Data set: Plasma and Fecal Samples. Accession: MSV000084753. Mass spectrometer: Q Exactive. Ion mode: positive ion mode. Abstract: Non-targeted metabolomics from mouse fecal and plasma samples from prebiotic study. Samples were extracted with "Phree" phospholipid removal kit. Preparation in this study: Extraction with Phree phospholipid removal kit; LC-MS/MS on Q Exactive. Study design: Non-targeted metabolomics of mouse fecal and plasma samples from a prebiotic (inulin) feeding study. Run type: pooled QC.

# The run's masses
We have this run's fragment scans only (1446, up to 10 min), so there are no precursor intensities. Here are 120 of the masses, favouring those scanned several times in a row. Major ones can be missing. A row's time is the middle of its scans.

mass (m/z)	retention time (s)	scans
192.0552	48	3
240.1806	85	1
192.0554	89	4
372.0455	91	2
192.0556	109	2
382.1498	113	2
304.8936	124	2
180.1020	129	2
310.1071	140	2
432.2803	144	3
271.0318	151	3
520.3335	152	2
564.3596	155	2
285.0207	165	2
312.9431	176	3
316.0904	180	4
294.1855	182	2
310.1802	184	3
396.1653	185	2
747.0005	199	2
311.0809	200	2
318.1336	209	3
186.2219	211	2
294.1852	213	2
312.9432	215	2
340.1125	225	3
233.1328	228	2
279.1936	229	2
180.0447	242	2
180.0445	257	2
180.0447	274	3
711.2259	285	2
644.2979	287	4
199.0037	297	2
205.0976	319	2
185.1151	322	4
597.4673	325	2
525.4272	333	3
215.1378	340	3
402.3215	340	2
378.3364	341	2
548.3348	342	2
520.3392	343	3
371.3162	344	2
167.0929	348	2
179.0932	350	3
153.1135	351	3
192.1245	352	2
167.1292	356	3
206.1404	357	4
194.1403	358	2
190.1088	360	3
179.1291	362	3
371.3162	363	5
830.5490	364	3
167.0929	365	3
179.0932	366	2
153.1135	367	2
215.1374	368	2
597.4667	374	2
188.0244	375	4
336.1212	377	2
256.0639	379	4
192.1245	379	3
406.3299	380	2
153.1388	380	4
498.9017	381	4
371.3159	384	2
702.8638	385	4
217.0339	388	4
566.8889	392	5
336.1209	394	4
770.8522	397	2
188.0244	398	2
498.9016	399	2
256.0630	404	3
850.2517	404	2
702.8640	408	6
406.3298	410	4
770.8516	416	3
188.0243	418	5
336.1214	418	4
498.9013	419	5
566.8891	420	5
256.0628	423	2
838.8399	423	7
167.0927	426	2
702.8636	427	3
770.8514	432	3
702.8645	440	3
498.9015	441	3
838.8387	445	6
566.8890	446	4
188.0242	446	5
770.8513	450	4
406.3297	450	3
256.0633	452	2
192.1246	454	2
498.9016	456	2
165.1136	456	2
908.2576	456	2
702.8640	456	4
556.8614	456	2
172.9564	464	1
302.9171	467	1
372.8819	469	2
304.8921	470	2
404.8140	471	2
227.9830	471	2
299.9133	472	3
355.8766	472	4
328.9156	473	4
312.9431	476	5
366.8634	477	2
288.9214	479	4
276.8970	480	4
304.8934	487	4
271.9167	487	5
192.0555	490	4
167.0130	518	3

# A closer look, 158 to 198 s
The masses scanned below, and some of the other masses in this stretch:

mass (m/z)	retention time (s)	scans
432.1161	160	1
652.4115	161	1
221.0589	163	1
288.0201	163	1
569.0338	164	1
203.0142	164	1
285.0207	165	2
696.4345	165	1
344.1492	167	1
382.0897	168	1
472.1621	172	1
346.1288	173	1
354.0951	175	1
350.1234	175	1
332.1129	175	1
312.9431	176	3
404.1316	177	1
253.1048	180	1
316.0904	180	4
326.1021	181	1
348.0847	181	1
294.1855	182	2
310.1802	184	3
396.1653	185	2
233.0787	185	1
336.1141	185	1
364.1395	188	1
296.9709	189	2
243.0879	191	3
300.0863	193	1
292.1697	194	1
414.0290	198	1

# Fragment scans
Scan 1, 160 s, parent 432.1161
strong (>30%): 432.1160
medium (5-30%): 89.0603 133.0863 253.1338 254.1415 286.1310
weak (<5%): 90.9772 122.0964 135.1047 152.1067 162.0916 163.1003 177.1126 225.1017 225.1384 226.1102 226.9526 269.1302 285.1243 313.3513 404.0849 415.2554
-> Precursor loses C2H4 to 404.0849.

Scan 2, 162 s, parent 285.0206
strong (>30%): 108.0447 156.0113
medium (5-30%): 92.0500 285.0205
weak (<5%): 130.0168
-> [M+H]+ of Sulfachloropyridazine (C10H9ClN4O2S); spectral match. Nc1ccc(S(=O)(=O)Nc2ccc(Cl)nn2)cc1.
Peak assignments:
92.0500: C6H6N+
108.0447: C6H6NO+
130.0168: C4H5ClN3+
156.0113: C6H6NO2S+
285.0205: precursor

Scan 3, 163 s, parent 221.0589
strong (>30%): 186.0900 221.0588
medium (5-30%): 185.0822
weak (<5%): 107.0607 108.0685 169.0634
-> C10H10ClN4+; most likely C10H9ClN4 as [M+H]+. No structure assigned.
Possible structures for C10H9ClN4 [M+H]+ (probability):
29% 4-N-(6-chloropyridazin-3-yl)benzene-1,4-diamine, Nc1ccc(Nc2ccc(Cl)nn2)cc1
4% 4-N-(5-chloropyrimidin-2-yl)benzene-1,4-diamine, Nc1ccc(Nc2ncc(Cl)cn2)cc1
3% Nc1ccc(Nc2nccc(Cl)n2)cc1 (in silico)
64% something else
Peak assignments:
108.0685: C6H8N2+•
185.0822: C10H9N4+ (HCl lost)
186.0900: C10H10N4+•
221.0588: precursor

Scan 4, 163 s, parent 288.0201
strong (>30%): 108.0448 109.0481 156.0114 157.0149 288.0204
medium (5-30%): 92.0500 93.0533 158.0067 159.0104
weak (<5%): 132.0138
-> The ion is C10H11ClN3O3S+.
Peak assignments:
92.0500: C6H6N+
108.0448: C6H6NO+
156.0114: C6H6NO2S+
288.0204: precursor

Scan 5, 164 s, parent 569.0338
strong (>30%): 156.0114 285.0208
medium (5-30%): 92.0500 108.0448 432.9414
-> Appears at about the same time as scan 2, and together they fit one molecule, C10H9ClN4O2S, as [M+H]+ there and [2M+H]+ here. That would make the ion C20H19Cl2N8O4S2+.
Peak assignments:
92.0500: C6H6N+
108.0448: C6H6NO+

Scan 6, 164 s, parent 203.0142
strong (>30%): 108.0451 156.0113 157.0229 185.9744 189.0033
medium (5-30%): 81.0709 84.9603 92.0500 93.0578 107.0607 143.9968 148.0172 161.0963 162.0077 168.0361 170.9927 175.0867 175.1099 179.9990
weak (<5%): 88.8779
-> No confident match or formula.

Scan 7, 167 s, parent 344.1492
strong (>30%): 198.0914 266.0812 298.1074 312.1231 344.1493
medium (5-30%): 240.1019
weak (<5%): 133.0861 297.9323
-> The ion is C19H22NO5+.
Peak assignments:
198.0914: C13H12NO+
240.1019: C15H14NO2+
266.0812: C16H12NO3+
298.1074: C17H16NO4+ (C2H6O lost)
312.1231: C18H18NO4+ (CH4O lost)
344.1493: precursor

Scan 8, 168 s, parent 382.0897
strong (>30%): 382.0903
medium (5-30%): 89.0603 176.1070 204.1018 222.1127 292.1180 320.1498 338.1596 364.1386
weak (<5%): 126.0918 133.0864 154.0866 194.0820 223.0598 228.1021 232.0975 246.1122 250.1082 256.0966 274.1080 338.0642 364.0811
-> Unknown.

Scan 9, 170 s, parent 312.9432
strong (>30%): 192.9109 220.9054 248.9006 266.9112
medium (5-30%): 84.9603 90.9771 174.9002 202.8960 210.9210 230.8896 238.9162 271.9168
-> Reads as inorganic or metal-containing ion.

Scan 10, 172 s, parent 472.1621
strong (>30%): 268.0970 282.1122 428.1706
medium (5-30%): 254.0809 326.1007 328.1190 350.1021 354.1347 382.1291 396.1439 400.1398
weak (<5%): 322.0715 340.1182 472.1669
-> Ranked ion formulas (unconfirmed): C24H26NO9+ 0.22.

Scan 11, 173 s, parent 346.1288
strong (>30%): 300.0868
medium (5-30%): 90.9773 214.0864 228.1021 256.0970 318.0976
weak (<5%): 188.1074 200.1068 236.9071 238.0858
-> C18H20NO6+ fits the precursor's mass; [M+H]+ of C18H19NO6. Structure not assigned.
Peak assignments:
188.1074: C12H14NO+
214.0864: C13H12NO2+
228.1021: C14H14NO2+
256.0970: C15H14NO3+ (C3H6O3 lost)
300.0868: C16H14NO5+ (C2H6O lost)
318.0976: C16H16NO6+ (C2H4 lost)

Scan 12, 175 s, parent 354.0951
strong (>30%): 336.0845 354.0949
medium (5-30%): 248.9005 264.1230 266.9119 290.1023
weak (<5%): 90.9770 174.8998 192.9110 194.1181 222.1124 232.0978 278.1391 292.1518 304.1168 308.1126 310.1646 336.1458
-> Precursor loses H2O to 336.0845. Ranked ion formulas (unconfirmed): C17H17NNaO6+ 0.62; C14H21KNO7+ 0.18. Top candidate: [M+Na]+ of C17H17NO6. If C17H17NNaO6+: assigned ions: 336.0845 C17H15NNaO5+, 290.1023 C15H16NO5+, 232.0978 C13H14NO3+.

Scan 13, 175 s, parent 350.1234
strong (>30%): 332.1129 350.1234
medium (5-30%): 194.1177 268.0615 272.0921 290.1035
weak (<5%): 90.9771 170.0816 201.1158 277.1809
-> Best formula C17H19NO7 as [M+H]+; not identified further.
Peak assignments:
170.0816: C8H12NO3+
194.1177: C11H16NO2+
268.0615: C15H10NO4+
272.0921: C15H14NO4+ (C2H6O3 lost)
290.1035: C15H16NO5+ (C2H4O2 lost)
332.1129: C17H18NO6+ (H2O lost)
350.1234: precursor

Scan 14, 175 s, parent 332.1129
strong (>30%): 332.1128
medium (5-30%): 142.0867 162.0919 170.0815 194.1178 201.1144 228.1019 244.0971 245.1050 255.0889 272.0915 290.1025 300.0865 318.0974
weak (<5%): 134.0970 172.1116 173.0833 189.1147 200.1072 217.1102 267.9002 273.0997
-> Tentative composition C17H18NO6+.
Peak assignments:
134.0970: C9H12N+
142.0867: C7H12NO2+
162.0919: C10H12NO+
170.0815: C8H12NO3+
172.1116: C12H14N+
189.1147: C12H15NO+•
200.1072: C13H14NO+
201.1144: C13H15NO+•
217.1102: C13H15NO2+•
228.1019: C14H14NO2+
244.0971: C14H14NO3+ (C3H4O3 lost)
245.1050: C14H15NO3+•
255.0889: C15H13NO3+•
272.0915: C15H14NO4+ (C2H4O2 lost)
273.0997: C15H15NO4+•
290.1025: C15H16NO5+ (C2H2O lost)
300.0865: C16H14NO5+ (CH4O lost)
318.0974: C16H16NO6+ (CH2 lost)
332.1128: precursor

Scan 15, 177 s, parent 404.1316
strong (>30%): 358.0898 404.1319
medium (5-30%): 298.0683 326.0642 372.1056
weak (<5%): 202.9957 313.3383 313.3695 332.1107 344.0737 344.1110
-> Precursor loses CH4O to 372.1056, C2H6O to 358.0898. Ranked ion formulas (unconfirmed): C24H22NO3S+ 0.68; C18H23NNaO8+ 0.22. If C24H22NO3S+: fragments: 372.1056 C23H18NO2S+, 358.0898 C22H16NO2S+, 344.0737 C21H14NO2S+, 332.1107 C21H18NOS+, 326.0642 C21H12NOS+, 298.0683 C20H12NS+.

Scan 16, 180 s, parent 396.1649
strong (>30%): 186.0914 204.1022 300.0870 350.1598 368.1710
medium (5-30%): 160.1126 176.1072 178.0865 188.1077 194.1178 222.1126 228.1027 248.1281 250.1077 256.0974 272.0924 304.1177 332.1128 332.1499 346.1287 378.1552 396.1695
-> C19H26NO8+; most likely C19H25NO8 as [M+H]+. No structure assigned.
Peak assignments:
160.1126: C11H14N+
176.1072: C11H14NO+
178.0865: C10H12NO2+
186.0914: C12H12NO+
188.1077: C12H14NO+
194.1178: C11H16NO2+
204.1022: C12H14NO2+
222.1126: C12H16NO3+
228.1027: C14H14NO2+
248.1281: C14H18NO3+
250.1077: C13H16NO4+
300.0870: C16H14NO5+
304.1177: C16H18NO5+ (C3H8O3 lost)
332.1128: C17H18NO6+
332.1499: C18H22NO5+ (CH2O2 + H2O lost)
346.1287: C18H20NO6+
350.1598: C18H24NO6+ (CH2O2 lost)
368.1710: C18H26NO7+ (CO lost)
378.1552: C19H24NO7+ (H2O lost)
396.1695: precursor

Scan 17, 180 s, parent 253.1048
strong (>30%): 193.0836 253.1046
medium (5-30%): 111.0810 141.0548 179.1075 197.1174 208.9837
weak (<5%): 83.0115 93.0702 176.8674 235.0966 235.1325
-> C11H18NaO5+; most likely C11H18O5 as [M+Na]+. No structure assigned.
Peak assignments:
83.0115: C2H4NaO2+
93.0702: C7H9+
111.0810: C7H11O+
141.0548: C7H9O3+
179.1075: C11H15O2+
193.0836: C9H14NaO3+ (C2H4O2 lost)
253.1046: precursor

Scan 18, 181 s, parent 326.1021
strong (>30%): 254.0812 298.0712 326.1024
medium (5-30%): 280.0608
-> C18H16NO5+; most likely C18H15NO5 as [M+H]+. No structure assigned.
Peak assignments:
254.0812: C15H12NO3+ (C3H4O2 lost)
280.0608: C16H10NO4+ (C2H6O lost)
298.0712: C16H12NO5+ (C2H4 lost)
326.1024: precursor

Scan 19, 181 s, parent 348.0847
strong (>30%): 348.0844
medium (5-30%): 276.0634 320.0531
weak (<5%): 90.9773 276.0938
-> Comes out with scan 18, and together they fit one molecule, C18H15NO5, as [M+H]+ there and [M+Na]+ here. The ion is then C18H15NNaO5+.
Peak assignments:
276.0634: C15H11NNaO3+ (C3H4O2 lost)
320.0531: C16H11NNaO5+ (C2H4 lost)
348.0844: precursor

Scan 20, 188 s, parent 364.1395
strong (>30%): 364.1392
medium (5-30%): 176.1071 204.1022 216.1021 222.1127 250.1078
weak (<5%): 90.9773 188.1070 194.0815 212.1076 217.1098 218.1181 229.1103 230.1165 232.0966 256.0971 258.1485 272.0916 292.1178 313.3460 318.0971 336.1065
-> Level 4: C18H22NO7+.
Peak assignments:
176.1071: C11H14NO+
188.1070: C12H14NO+
194.0815: C10H12NO3+
204.1022: C12H14NO2+
212.1076: C14H14NO+
216.1021: C13H14NO2+
218.1181: C13H16NO2+
222.1127: C12H16NO3+
232.0966: C13H14NO3+
250.1078: C13H16NO4+
256.0971: C15H14NO3+
258.1485: C16H20NO2+
292.1178: C15H18NO5+ (C3H4O2 lost)
318.0971: C16H16NO6+ (C2H6O lost)
364.1392: precursor

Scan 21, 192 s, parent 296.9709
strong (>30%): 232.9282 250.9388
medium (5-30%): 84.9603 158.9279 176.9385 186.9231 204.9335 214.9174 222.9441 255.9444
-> Reads as inorganic or metal-containing ion.

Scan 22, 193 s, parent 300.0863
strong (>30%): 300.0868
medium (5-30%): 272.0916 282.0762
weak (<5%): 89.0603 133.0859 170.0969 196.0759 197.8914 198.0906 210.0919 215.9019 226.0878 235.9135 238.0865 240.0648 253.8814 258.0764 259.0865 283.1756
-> The ion is C16H14NO5+.
Peak assignments:
170.0969: C12H12N+
196.0759: C13H10NO+
210.0919: C14H12NO+ (C2H2O4 lost)
238.0865: C15H12NO2+ (CH2O3 lost)
258.0764: C14H12NO4+ (C2H2O lost)
272.0916: C15H14NO4+ (CO lost)
282.0762: C16H12NO4+ (H2O lost)
300.0868: precursor

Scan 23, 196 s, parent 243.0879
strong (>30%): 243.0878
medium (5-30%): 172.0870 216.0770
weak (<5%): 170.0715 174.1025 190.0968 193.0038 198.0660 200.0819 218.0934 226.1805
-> Putatively lumichrome (C12H10N4O2, [M+H]+): Cc1cc2nc3nc(O)nc(O)c3nc2cc1C.
Peak assignments:
172.0870: C10H10N3+ (C2HNO2 lost)
198.0660: C11H8N3O+ (CH3NO lost)
200.0819: C11H10N3O+ (HNCO lost)
216.0770: C11H10N3O2+ (HCN lost)
243.0878: precursor

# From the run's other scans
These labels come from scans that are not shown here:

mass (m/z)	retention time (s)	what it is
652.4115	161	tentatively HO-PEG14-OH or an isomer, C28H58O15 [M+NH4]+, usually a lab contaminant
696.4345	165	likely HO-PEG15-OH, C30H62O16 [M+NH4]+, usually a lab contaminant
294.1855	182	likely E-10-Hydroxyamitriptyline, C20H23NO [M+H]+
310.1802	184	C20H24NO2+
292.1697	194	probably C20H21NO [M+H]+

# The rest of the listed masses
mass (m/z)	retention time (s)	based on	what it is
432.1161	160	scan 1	unknown
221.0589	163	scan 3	probably C10H9ClN4 [M+H]+
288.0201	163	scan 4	C10H11ClN3O3S+
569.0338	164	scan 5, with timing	probably [2M+H]+ of the molecule that gives 285.0207 (putatively Sulfachloropyridazine), often an added standard
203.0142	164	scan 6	unknown
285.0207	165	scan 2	putatively Sulfachloropyridazine, C10H9ClN4O2S [M+H]+, often an added standard
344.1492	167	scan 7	C19H22NO5+
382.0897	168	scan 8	unknown
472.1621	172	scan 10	unknown
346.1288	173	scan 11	probably C18H19NO6 [M+H]+
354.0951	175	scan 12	unknown
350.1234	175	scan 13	probably C17H19NO7 [M+H]+
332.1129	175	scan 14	tentatively C17H18NO6+
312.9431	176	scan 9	probably an inorganic or metal-containing ion
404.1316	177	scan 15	unknown
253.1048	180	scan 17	probably C11H18O5 [M+Na]+
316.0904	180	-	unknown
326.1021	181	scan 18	probably C18H15NO5 [M+H]+
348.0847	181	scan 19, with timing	probably [M+Na]+ of the molecule that gives 326.1021 (C18H15NO5)
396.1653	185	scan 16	probably C19H25NO8 [M+H]+
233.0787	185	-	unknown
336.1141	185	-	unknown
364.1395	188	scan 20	C18H22NO7+
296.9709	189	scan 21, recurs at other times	probably an inorganic or metal-containing ion (perhaps background, or a peak's tail)
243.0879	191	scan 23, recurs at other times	putatively lumichrome, C12H10N4O2 [M+H]+ (perhaps background, or a peak's tail)
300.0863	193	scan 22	C16H14NO5+
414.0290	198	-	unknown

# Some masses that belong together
- At 165 s, 2 masses probably come from one molecule, putatively Sulfachloropyridazine (C10H9ClN4O2S), often an added standard: 285.0207 [M+H]+ and 569.0338 [2M+H]+.
- At 181 s, 2 masses probably come from one molecule, C18H15NO5: 326.1021 [M+H]+ and 348.0847 [M+Na]+.